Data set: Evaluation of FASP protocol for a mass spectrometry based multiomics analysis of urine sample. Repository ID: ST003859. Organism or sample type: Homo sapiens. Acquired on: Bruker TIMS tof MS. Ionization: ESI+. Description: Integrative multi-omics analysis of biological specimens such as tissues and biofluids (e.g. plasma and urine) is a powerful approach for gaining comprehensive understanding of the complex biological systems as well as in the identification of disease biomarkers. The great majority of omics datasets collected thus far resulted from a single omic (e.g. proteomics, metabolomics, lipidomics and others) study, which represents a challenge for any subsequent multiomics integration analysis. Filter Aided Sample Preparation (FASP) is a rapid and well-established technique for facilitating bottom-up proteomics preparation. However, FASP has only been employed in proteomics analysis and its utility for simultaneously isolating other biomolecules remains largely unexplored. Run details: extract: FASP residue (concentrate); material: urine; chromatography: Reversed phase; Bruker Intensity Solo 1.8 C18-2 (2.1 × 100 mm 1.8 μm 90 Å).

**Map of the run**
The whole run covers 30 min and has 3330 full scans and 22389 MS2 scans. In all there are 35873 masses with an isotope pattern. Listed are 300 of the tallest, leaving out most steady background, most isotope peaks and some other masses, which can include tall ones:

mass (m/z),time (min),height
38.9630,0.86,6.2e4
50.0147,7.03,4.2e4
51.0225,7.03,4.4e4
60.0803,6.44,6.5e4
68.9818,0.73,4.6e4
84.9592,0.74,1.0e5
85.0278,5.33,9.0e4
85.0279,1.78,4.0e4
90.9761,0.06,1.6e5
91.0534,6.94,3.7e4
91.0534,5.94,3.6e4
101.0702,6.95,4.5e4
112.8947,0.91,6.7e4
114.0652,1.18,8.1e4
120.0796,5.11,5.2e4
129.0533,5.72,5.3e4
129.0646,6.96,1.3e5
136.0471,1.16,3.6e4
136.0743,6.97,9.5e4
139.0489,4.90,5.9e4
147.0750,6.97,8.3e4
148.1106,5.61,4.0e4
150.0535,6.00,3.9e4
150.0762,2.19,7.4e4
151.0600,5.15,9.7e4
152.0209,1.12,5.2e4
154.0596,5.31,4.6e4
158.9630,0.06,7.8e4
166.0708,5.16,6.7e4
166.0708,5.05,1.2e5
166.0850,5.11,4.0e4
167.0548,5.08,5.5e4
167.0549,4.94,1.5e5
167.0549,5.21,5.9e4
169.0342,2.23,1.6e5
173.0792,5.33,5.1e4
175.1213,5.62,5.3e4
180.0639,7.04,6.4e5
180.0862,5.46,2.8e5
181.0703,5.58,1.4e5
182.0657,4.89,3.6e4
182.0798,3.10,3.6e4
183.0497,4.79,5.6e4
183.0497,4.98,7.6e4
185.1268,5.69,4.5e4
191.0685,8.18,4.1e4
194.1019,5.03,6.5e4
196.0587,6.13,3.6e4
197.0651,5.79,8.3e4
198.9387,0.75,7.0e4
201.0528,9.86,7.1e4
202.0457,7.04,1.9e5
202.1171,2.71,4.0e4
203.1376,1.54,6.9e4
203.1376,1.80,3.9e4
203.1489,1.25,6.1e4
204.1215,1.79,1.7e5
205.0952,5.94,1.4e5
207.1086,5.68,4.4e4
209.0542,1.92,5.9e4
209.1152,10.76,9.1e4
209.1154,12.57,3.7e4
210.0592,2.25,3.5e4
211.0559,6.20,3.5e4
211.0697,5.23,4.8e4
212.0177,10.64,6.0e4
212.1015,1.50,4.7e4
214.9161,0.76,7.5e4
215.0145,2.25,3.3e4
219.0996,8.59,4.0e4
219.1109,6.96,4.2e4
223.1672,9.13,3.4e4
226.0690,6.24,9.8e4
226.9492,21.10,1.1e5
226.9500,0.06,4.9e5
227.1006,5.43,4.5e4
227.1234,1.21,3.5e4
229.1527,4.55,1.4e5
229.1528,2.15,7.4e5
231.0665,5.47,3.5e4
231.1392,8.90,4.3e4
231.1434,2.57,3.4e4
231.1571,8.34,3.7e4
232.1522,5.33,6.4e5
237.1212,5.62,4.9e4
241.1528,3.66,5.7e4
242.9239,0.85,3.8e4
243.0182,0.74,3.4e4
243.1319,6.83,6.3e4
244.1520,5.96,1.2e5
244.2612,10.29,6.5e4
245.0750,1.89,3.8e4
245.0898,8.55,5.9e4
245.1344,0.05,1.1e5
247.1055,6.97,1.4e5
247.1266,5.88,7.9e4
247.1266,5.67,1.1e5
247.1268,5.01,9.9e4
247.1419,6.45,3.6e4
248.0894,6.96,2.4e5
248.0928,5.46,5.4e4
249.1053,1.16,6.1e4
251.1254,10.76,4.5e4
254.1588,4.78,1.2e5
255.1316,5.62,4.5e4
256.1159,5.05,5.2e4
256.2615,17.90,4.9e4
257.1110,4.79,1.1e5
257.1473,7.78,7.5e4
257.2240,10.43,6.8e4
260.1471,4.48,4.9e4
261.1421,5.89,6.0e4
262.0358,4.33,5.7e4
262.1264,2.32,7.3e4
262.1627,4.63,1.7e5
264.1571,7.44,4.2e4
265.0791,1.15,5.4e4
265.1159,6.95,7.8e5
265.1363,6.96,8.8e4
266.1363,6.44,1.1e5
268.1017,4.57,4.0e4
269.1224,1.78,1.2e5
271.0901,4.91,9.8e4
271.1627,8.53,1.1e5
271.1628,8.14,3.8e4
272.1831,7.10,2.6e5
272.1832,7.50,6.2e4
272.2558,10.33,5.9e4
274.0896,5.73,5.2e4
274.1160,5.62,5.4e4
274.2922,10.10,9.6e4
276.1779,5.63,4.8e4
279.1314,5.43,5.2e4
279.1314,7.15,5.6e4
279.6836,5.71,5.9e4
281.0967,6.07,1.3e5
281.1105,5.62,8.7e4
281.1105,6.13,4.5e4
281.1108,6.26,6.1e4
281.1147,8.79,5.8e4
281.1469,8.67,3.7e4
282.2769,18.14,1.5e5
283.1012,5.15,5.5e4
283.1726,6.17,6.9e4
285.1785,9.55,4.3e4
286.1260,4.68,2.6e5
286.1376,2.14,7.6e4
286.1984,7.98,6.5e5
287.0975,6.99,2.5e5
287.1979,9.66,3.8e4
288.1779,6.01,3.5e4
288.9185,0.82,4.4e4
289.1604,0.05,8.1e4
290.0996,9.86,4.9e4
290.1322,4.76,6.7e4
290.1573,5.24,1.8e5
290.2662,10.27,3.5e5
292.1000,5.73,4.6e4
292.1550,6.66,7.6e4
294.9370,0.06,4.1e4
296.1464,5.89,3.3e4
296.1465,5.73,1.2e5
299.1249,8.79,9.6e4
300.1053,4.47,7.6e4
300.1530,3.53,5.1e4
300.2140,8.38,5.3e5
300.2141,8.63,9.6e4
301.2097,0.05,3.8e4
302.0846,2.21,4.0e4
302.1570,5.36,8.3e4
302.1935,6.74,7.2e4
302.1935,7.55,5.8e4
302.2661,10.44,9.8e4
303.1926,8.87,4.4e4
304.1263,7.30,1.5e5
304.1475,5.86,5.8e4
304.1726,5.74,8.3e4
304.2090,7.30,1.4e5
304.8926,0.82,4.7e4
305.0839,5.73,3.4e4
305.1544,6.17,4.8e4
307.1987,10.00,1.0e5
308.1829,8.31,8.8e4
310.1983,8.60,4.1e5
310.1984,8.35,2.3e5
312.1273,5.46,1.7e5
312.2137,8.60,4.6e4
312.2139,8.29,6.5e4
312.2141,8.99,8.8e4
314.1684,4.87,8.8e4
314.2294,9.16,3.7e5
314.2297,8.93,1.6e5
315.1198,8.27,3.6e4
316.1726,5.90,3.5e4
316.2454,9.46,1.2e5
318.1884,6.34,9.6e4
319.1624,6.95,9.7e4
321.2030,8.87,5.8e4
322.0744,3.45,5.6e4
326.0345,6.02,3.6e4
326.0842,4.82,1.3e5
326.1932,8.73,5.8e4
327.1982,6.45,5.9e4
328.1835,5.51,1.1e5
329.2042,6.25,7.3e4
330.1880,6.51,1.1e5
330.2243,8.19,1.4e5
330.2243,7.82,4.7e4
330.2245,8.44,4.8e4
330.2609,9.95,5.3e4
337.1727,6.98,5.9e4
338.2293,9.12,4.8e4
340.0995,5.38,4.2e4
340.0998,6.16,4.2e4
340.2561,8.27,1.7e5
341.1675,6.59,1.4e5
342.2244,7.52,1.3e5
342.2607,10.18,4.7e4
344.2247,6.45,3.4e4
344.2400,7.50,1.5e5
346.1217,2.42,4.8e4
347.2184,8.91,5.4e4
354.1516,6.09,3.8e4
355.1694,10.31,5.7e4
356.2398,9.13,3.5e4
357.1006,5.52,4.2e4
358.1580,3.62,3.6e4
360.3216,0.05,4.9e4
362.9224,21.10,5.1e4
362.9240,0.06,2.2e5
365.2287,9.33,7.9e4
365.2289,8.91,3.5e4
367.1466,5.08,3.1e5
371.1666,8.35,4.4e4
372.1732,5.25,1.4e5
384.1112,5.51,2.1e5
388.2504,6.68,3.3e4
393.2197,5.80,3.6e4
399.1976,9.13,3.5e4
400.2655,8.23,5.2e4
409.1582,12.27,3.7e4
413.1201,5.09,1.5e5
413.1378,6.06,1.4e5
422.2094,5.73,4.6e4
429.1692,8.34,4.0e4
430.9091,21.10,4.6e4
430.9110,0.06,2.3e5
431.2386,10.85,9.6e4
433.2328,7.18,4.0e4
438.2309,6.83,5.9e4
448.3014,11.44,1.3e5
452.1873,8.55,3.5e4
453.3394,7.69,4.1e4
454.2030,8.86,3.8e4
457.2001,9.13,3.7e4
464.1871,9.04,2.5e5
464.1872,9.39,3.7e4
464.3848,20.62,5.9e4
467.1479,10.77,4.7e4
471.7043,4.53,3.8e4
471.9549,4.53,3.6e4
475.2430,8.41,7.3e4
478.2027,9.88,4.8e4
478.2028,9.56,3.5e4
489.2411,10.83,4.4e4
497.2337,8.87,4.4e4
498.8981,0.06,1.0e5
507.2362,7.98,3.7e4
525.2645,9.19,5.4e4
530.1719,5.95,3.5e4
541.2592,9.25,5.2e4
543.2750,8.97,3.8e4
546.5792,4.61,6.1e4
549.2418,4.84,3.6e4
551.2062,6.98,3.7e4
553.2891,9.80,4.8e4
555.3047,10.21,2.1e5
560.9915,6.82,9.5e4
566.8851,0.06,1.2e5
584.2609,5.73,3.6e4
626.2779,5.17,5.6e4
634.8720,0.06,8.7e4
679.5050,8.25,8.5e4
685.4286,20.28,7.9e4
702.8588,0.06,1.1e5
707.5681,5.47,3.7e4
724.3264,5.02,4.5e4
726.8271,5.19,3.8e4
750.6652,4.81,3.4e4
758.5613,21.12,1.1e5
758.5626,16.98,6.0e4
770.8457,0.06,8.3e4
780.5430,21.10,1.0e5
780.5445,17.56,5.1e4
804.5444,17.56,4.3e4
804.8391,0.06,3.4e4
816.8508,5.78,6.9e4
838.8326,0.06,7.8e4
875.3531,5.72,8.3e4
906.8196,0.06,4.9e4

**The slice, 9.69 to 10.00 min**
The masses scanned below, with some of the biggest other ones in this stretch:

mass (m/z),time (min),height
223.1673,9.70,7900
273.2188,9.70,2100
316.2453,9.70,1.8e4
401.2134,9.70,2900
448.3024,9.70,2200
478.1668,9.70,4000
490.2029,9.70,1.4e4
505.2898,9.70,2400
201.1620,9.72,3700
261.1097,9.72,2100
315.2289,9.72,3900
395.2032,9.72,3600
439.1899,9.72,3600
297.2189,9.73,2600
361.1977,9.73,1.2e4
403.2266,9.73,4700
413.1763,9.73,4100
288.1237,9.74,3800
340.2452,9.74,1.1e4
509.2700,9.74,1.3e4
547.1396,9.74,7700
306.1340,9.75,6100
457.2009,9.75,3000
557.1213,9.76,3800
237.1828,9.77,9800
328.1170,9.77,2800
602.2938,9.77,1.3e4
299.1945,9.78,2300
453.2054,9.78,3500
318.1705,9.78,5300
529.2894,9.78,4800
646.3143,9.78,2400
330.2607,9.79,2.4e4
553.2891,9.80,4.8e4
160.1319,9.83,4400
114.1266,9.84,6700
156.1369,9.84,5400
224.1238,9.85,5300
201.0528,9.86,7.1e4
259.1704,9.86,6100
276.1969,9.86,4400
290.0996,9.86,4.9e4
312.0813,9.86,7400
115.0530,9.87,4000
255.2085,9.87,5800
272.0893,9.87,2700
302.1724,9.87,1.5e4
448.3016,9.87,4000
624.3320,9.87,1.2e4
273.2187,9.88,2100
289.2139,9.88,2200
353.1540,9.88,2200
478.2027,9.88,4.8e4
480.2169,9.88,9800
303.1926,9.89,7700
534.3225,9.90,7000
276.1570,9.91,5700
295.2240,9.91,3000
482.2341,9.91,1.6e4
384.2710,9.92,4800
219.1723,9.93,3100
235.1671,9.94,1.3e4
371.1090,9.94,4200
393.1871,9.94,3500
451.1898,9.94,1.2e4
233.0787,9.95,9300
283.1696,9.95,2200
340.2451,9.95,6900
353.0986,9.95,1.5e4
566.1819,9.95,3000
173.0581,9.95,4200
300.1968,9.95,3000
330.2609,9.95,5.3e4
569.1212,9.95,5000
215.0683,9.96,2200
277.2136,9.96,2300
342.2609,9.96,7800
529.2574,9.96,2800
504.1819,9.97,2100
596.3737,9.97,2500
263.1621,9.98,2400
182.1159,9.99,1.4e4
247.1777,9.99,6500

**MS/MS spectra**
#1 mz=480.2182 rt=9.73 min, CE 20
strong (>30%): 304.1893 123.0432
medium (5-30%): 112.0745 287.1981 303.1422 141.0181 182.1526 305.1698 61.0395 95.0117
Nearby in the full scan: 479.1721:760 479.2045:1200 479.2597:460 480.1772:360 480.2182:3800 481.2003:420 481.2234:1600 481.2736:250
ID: Tentative composition C24H34NO9+. Confidence 0.66.
Peak formulas, by exact mass: m/z 95.0117 C5H3O2+; m/z 112.0745 C6H10NO+; m/z 123.0432 C7H7O2+; m/z 141.0181 C6H5O4+; m/z 182.1526 C11H20NO+; m/z 287.1981 C19H27O2+; m/z 303.1422 C14H23O7+; m/z 304.1893 C18H26NO3+

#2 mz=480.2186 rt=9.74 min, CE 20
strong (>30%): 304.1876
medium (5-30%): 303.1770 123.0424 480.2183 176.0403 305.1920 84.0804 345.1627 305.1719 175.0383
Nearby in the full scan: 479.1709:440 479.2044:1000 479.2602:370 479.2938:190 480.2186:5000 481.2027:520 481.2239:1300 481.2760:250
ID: Tentative composition C24H34NO9+. Confidence 0.80.
Peak formulas, by exact mass: m/z 84.0804 C5H10N+; m/z 123.0424 C7H7O2+; m/z 175.0383 C10H7O3+; m/z 303.1770 C15H27O6+; m/z 304.1876 C18H26NO3+; m/z 305.1719 C18H25O4+; m/z 480.2183 precursor

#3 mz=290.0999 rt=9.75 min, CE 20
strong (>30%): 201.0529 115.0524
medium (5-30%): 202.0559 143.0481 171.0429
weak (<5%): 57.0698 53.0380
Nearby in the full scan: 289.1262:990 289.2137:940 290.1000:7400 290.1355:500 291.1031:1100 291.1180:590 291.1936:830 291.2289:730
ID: Ion formula C15H16NO5+; adduct and structure open. Confidence 0.97. Class: Carboxylic acids and derivatives.
Peak formulas, by exact mass: m/z 53.0380 C4H5+; m/z 57.0698 C4H9+; m/z 115.0524 C9H7+; m/z 143.0481 C10H7O+; m/z 171.0429 C11H7O2+; m/z 201.0529 C12H9O3+ loss of C3H7NO2

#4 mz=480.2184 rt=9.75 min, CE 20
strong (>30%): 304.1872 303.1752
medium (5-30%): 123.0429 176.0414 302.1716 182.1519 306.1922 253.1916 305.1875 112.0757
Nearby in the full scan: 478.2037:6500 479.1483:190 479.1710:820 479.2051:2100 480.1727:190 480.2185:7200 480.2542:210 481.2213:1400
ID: Tentative composition C24H34NO9+. A better scan would help confirm this.

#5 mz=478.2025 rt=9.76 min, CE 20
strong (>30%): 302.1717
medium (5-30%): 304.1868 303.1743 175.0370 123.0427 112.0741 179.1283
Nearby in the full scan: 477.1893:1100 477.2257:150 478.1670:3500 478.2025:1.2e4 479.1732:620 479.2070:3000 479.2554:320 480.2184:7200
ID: Tentative composition C24H32NO9+.

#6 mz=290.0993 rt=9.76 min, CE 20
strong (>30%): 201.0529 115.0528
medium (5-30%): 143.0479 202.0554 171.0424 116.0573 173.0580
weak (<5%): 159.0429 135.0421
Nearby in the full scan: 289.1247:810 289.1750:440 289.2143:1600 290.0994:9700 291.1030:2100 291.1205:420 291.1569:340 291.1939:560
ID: Ion formula C15H16NO5+; adduct and structure open. Confidence 0.97. Class: Carboxylic acids and derivatives.
Peak formulas, by exact mass: m/z 115.0528 C9H7+; m/z 135.0421 C8H7O2+; m/z 143.0479 C10H7O+; m/z 159.0429 C10H7O2+; m/z 171.0424 C11H7O2+; m/z 173.0580 C11H9O2+; m/z 201.0529 C12H9O3+ loss of C3H7NO2

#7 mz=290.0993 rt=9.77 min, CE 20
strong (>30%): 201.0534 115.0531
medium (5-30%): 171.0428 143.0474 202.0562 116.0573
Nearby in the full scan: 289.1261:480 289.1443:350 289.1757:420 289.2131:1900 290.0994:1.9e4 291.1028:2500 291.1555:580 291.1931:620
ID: Ion formula C15H16NO5+; adduct and structure open. Confidence 0.97. Class: Carboxylic acids and derivatives.
Peak formulas, by exact mass: m/z 115.0531 C9H7+; m/z 143.0474 C10H7O+; m/z 171.0428 C11H7O2+; m/z 201.0534 C12H9O3+ loss of C3H7NO2

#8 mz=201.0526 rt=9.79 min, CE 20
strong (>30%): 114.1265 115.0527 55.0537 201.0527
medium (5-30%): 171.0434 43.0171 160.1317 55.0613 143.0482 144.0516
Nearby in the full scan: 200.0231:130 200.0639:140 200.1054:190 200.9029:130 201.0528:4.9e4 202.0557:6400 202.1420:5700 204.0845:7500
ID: Comes out with scan 3, which has this ion among its fragments, so it may be a piece formed before the scan. From this scan alone: Ion formula C12H9O3+; adduct and structure open. A better scan would help confirm this.

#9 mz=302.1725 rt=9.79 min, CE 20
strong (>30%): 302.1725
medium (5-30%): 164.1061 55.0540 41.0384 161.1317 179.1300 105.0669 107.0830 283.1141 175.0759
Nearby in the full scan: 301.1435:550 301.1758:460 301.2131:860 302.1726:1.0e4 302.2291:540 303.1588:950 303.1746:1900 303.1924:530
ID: Tentative composition C18H24NO3+. Confidence 0.85.
Peak formulas, by exact mass: m/z 41.0384 C3H5+; m/z 55.0540 C4H7+; m/z 161.1317 C12H17+; m/z 164.1061 C10H14NO+; m/z 179.1300 C11H17NO+•; m/z 302.1725 precursor

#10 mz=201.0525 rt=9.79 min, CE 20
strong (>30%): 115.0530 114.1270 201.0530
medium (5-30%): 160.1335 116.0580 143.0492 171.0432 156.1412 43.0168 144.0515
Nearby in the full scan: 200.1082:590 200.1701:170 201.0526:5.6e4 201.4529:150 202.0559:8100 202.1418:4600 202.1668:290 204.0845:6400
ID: Comes out with scan 3, which has this ion among its fragments, so it may be a piece formed before the scan. From this scan alone: Ion formula C12H9O3+; adduct and structure open. A better scan would help confirm this.

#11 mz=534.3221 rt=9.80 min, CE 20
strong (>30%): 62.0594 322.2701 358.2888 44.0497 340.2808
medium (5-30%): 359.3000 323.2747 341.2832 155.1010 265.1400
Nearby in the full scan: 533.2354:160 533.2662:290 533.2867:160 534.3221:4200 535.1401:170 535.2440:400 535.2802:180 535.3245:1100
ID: Tentative composition C26H48NO10+.

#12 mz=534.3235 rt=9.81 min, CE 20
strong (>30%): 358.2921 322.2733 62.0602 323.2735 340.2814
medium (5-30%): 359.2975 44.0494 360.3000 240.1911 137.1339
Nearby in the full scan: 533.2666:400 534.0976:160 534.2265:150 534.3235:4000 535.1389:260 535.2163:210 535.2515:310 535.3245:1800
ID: Low-mass fragments fit 44.0494 C2H6N+.

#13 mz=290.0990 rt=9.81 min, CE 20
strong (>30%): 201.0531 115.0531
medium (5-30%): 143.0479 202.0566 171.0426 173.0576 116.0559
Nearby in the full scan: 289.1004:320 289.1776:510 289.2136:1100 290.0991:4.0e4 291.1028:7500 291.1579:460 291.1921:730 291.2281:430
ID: Ion formula C15H16NO5+; adduct and structure open. Confidence 0.97. Class: Carboxylic acids and derivatives.
Peak formulas, by exact mass: m/z 115.0531 C9H7+; m/z 143.0479 C10H7O+; m/z 171.0426 C11H7O2+; m/z 173.0576 C11H9O2+; m/z 201.0531 C12H9O3+ loss of C3H7NO2

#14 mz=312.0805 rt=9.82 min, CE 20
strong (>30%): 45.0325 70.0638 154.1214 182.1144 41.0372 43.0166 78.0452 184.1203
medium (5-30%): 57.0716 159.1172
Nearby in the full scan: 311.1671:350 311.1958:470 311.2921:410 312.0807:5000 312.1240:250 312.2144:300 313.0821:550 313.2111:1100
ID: Ion formula C15H15NNaO5+; adduct and structure open. Another ion of the same compound would help confirm this.

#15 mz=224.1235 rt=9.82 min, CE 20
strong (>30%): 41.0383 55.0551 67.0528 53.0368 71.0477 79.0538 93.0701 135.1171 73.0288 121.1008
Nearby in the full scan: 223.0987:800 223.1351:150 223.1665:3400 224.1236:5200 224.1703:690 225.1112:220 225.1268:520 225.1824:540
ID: Tentative composition C10H19NNaO3+. Another ion of the same compound would help confirm this. Confidence 0.85.
Peak formulas, by exact mass: m/z 41.0383 C3H5+; m/z 67.0528 C5H7+; m/z 71.0477 C4H7O+; m/z 73.0288 C3H5O2+; m/z 79.0538 C6H7+; m/z 93.0701 C7H9+; m/z 121.1008 C9H13+

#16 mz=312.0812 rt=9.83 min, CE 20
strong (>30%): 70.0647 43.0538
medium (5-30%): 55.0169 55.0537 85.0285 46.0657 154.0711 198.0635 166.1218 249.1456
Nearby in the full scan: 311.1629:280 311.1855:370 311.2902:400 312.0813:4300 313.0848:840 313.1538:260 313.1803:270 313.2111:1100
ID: Ion C15H15NNaO5+, likely [M+Na]+ of C15H15NO5; structure open. Confidence 0.91. Class: Carboxylic acids and derivatives. Another ion of the same compound would help confirm this.
Peak formulas, by exact mass: m/z 43.0538 C3H7+; m/z 46.0657 C2H8N+; m/z 55.0169 C3H3O+; m/z 55.0537 C4H7+; m/z 70.0647 C4H8N+; m/z 85.0285 C4H5O2+; m/z 198.0635 C11H11NaO2+•

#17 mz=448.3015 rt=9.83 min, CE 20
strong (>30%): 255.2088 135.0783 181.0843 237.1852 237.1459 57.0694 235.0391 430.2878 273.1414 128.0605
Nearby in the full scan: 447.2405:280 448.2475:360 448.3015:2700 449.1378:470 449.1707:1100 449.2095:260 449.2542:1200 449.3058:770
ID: Tentative composition C26H42NO5+.

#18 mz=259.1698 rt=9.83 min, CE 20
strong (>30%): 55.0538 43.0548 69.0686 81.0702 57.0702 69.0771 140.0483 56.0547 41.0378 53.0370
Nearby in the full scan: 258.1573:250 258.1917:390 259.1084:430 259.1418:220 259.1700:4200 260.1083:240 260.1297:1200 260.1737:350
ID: Low-mass fragments fit 55.0538 C4H7+, 41.0378 C3H5+.

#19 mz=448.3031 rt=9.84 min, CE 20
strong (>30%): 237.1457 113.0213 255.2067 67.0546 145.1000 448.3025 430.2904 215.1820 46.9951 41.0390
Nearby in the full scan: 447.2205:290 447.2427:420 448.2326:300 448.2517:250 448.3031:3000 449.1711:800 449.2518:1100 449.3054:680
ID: Tentative composition C26H42NO5+. A better scan would help confirm this.

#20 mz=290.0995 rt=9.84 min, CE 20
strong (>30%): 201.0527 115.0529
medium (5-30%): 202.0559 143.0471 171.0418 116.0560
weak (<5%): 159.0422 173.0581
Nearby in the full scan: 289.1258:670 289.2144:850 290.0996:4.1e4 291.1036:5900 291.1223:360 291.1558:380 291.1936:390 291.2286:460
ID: Elutes with scan 16, and the two masses fit one molecule, C15H15NO5, as [M+Na]+ there and [M+H]+ here. So this ion is probably C15H16NO5+.
Peak formulas, by exact mass: m/z 115.0529 C9H7+; m/z 159.0422 C10H7O2+; m/z 171.0418 C11H7O2+; m/z 173.0581 C11H9O2+; m/z 201.0527 C12H9O3+ loss of C3H7NO2

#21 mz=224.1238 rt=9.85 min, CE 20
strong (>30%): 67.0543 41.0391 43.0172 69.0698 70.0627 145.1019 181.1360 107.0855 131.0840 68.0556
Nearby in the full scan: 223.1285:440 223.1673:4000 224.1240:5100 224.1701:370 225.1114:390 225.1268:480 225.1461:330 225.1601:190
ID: Ion formula C10H19NNaO3+; adduct and structure open. Another ion of the same compound would help confirm this. Confidence 0.97.
Peak formulas, by exact mass: m/z 41.0391 C3H5+; m/z 43.0172 C2H3O+; m/z 67.0543 C5H7+; m/z 69.0698 C5H9+; m/z 107.0855 C8H11+; m/z 131.0840 C10H11+

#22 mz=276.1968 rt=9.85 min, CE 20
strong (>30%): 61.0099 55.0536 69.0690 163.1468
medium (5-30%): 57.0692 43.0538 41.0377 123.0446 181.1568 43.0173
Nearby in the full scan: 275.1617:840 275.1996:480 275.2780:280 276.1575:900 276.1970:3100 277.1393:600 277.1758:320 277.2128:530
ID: Tentative formulas, best first: C14H30NO2S+ 0.58. If right, neutral C14H29NO2S, [M+H]+. Assuming C14H30NO2S+: peaks explained: 181.1568 C12H21O+, 163.1468 C12H19+, 69.0690 C5H9+, 61.0099 C2H5S+, 57.0692 C4H9+, 55.0536 C4H7+, 43.0538 C3H7+, 43.0173 C2H3O+, 41.0377 C3H5+.

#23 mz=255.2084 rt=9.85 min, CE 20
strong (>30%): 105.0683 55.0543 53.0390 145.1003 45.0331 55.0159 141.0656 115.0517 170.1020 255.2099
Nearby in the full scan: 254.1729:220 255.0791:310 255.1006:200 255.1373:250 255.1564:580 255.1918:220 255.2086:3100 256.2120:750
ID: Tentative composition C19H27+. Possibly formed in the source. Much of the strong signal is not assigned to this ion.

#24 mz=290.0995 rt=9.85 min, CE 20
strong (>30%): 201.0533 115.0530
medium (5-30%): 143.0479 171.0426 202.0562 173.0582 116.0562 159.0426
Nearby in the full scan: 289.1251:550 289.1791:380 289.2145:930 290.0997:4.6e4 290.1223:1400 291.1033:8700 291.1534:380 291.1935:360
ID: Appears at about the same time as scan 16, and together they fit one molecule, C15H15NO5, as [M+Na]+ there and [M+H]+ here. So this ion is probably C15H16NO5+.
Peak formulas, by exact mass: m/z 115.0530 C9H7+; m/z 143.0479 C10H7O+; m/z 159.0426 C10H7O2+; m/z 171.0426 C11H7O2+; m/z 173.0582 C11H9O2+; m/z 201.0533 C12H9O3+ loss of C3H7NO2

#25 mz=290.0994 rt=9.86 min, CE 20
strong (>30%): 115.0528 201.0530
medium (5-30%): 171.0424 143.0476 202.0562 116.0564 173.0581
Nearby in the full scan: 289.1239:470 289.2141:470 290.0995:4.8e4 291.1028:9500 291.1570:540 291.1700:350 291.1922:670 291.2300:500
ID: Appears at about the same time as scan 16, and together they fit one molecule, C15H15NO5, as [M+Na]+ there and [M+H]+ here. The ion is then C15H16NO5+.
Peak formulas, by exact mass: m/z 115.0528 C9H7+; m/z 143.0476 C10H7O+; m/z 171.0424 C11H7O2+; m/z 173.0581 C11H9O2+; m/z 201.0530 C12H9O3+ loss of C3H7NO2

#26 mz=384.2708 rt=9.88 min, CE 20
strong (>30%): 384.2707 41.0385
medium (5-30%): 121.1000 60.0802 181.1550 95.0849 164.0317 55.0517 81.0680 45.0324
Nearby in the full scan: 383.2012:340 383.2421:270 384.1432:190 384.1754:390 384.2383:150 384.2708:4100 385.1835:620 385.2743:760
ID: Tentative composition C21H38NO5+.

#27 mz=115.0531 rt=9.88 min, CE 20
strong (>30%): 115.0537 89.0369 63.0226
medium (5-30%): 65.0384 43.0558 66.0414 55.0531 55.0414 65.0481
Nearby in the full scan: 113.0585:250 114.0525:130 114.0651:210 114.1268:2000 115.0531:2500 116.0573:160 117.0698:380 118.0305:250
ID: Ion formula C9H7+; adduct and structure open. A better scan would help confirm this. Confidence 0.95.
Peak formulas, by exact mass: m/z 63.0226 C5H3+ loss of C4H4; m/z 65.0384 C5H5+ loss of C4H2; m/z 89.0369 C7H5+ loss of C2H2; m/z 115.0537 precursor

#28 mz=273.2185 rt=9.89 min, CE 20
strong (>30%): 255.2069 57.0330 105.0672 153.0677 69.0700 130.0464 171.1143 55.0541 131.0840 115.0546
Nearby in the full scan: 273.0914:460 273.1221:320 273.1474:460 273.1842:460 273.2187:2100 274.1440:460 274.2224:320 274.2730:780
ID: Tentative composition C19H29O+. Much of the strong signal is not assigned to this ion. The spectrum may be mixed.

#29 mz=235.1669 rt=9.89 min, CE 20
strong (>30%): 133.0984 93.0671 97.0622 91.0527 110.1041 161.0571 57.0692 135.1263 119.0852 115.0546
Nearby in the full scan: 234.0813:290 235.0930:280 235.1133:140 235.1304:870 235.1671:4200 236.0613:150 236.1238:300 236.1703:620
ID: Tentative composition C15H23O2+. Much of the strong signal is not assigned to this ion.

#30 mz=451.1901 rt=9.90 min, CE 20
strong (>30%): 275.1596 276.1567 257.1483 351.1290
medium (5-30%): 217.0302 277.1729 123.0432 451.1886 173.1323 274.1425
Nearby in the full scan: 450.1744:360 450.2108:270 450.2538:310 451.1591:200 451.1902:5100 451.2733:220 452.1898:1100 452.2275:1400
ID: Tentative composition C21H32NaO9+. A better scan would help confirm this.

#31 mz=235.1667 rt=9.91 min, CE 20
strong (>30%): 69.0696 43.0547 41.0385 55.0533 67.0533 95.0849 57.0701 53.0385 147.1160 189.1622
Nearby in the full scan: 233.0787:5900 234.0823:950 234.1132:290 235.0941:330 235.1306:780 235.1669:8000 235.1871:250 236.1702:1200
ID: Ion C15H23O2+, likely [M+H]+ of C15H22O2; structure open. Confidence 0.83.
Peak formulas, by exact mass: m/z 41.0385 C3H5+; m/z 43.0547 C3H7+; m/z 53.0385 C4H5+; m/z 55.0533 C4H7+; m/z 57.0701 C4H9+; m/z 67.0533 C5H7+; m/z 69.0696 C5H9+; m/z 95.0849 C7H11+; m/z 147.1160 C11H15+ loss of C4H8O2; m/z 189.1622 C14H21+ loss of CH2O2

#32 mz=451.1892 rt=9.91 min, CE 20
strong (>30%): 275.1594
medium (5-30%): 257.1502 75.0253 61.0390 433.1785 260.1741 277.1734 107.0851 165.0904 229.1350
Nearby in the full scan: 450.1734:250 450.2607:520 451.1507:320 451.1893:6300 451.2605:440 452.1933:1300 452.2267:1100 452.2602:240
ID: Tentative composition C21H32NaO9+. Confidence 0.61.
Peak formulas, by exact mass: m/z 107.0851 C8H11+; m/z 165.0904 C10H13O2+; m/z 257.1502 C15H22NaO2+; m/z 275.1594 C15H24NaO3+

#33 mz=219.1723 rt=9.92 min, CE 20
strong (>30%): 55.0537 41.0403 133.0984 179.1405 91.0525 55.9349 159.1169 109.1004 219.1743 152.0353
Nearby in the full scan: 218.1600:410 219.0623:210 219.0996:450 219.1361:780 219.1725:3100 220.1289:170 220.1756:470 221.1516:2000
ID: Low-mass fragments fit 109.1004 C8H13+, 55.0537 C4H7+.

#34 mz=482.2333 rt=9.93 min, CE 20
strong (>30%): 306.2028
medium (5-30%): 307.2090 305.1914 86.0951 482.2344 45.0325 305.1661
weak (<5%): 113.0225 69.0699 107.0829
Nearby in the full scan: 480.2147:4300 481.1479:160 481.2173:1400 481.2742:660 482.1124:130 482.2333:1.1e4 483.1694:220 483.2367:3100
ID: Tentative composition C24H36NO9+. Another ion of the same compound would help confirm this.

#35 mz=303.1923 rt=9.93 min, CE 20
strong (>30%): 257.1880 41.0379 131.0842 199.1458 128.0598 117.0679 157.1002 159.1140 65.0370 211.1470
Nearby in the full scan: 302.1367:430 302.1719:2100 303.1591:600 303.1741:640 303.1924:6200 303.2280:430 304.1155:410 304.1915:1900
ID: Ion formula C19H27O3+; adduct and structure open.

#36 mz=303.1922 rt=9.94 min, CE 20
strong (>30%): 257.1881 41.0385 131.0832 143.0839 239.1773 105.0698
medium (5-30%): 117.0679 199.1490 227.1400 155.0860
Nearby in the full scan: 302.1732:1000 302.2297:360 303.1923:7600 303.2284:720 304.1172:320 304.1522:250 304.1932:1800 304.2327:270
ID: Ion formula C19H27O3+; adduct and structure open. Confidence 0.97.
Peak formulas, by exact mass: m/z 41.0385 C3H5+; m/z 105.0698 C8H9+; m/z 143.0839 C11H11+; m/z 239.1773 C18H23+ loss of CH2O2 + H2O; m/z 257.1881 C18H25O+ loss of CH2O2

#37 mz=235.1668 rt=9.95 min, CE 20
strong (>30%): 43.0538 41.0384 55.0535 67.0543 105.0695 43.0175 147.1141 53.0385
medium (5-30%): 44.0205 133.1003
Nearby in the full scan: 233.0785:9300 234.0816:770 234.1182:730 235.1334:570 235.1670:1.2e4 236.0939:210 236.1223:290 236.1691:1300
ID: Formula only (level 4): ion C15H23O2+; adduct uncertain.
Peak formulas, by exact mass: m/z 41.0384 C3H5+; m/z 43.0175 C2H3O+; m/z 43.0538 C3H7+; m/z 53.0385 C4H5+; m/z 55.0535 C4H7+; m/z 67.0543 C5H7+; m/z 105.0695 C8H9+; m/z 133.1003 C10H13+

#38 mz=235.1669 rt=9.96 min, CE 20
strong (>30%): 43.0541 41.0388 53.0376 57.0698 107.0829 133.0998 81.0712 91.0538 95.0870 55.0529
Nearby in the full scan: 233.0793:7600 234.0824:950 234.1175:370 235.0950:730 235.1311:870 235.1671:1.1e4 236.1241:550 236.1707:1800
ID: Ion formula C15H23O2+; adduct and structure open.

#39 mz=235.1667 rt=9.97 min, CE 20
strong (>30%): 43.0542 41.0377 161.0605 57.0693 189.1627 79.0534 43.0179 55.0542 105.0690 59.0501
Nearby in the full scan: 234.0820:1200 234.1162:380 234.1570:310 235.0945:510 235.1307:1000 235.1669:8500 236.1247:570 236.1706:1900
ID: Ion formula C15H23O2+; adduct and structure open. Confidence 0.96.
Peak formulas, by exact mass: m/z 41.0377 C3H5+; m/z 43.0179 C2H3O+; m/z 43.0542 C3H7+; m/z 55.0542 C4H7+; m/z 57.0693 C4H9+; m/z 79.0534 C6H7+; m/z 105.0690 C8H9+; m/z 189.1627 C14H21+ loss of CH2O2

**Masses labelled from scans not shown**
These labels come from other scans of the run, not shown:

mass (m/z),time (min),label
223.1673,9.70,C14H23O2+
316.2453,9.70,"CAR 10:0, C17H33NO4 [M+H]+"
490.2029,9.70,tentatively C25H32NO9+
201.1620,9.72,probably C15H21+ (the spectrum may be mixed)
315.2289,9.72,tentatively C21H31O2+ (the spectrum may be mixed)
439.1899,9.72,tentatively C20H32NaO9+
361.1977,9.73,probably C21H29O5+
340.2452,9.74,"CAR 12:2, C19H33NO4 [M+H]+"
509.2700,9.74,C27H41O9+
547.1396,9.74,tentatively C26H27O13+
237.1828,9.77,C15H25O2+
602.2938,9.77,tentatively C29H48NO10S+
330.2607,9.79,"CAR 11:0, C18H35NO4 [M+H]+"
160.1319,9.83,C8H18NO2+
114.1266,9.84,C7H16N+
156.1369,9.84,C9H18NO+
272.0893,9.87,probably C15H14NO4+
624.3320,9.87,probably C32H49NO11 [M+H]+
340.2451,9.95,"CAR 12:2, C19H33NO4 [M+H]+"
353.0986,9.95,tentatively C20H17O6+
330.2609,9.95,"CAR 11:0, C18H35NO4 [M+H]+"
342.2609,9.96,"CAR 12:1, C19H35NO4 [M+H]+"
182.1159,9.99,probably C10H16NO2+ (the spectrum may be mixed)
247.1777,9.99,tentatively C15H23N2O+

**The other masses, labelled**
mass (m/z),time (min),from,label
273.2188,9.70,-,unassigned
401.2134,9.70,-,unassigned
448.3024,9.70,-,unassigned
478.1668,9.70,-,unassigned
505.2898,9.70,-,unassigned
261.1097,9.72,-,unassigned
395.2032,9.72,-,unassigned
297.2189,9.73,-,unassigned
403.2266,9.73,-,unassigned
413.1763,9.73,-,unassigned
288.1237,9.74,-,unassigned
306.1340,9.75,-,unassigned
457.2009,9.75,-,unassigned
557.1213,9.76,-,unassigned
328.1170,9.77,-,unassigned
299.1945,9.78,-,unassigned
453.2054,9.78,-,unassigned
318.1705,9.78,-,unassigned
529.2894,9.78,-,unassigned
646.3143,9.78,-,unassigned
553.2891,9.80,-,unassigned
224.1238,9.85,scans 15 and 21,tentatively C10H19NNaO3+
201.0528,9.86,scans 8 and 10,probably C12H9O3+
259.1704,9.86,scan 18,unassigned
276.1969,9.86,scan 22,unassigned
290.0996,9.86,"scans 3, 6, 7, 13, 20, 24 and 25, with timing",probably [M+H]+ of the molecule that gives 312.0813 (C15H15NO5)
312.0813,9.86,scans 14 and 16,probably C15H15NO5 [M+Na]+
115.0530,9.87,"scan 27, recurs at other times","probably C9H7+ (perhaps background, or a peak's tail)"
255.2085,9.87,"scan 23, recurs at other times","tentatively C19H27+ (the spectrum may be mixed) (perhaps background, or a peak's tail)"
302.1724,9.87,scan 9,tentatively C18H24NO3+
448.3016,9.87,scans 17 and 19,tentatively C26H42NO5+
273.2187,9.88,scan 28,tentatively C19H29O+ (the spectrum may be mixed)
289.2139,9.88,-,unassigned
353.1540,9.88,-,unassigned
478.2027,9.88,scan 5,tentatively C24H32NO9+
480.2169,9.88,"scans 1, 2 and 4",tentatively C24H34NO9+
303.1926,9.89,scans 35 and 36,probably C19H27O3+
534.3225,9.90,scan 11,tentatively C26H48NO10+
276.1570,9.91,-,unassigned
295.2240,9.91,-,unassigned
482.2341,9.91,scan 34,tentatively C24H36NO9+
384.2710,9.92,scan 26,tentatively C21H38NO5+
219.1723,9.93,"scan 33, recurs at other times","unassigned (perhaps background, or a peak's tail)"
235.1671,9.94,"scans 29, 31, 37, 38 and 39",probably C15H22O2 [M+H]+
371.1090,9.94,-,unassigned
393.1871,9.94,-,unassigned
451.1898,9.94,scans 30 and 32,tentatively C21H32NaO9+
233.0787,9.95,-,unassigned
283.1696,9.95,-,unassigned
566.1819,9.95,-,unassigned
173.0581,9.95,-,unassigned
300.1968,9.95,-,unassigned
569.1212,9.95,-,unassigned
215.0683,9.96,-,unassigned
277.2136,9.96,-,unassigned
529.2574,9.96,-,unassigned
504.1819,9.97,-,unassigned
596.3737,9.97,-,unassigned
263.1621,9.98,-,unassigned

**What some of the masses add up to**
- At 9.86 min, 2 masses probably come from one molecule, C15H15NO5: 312.0813 [M+Na]+ and 290.0996 [M+H]+.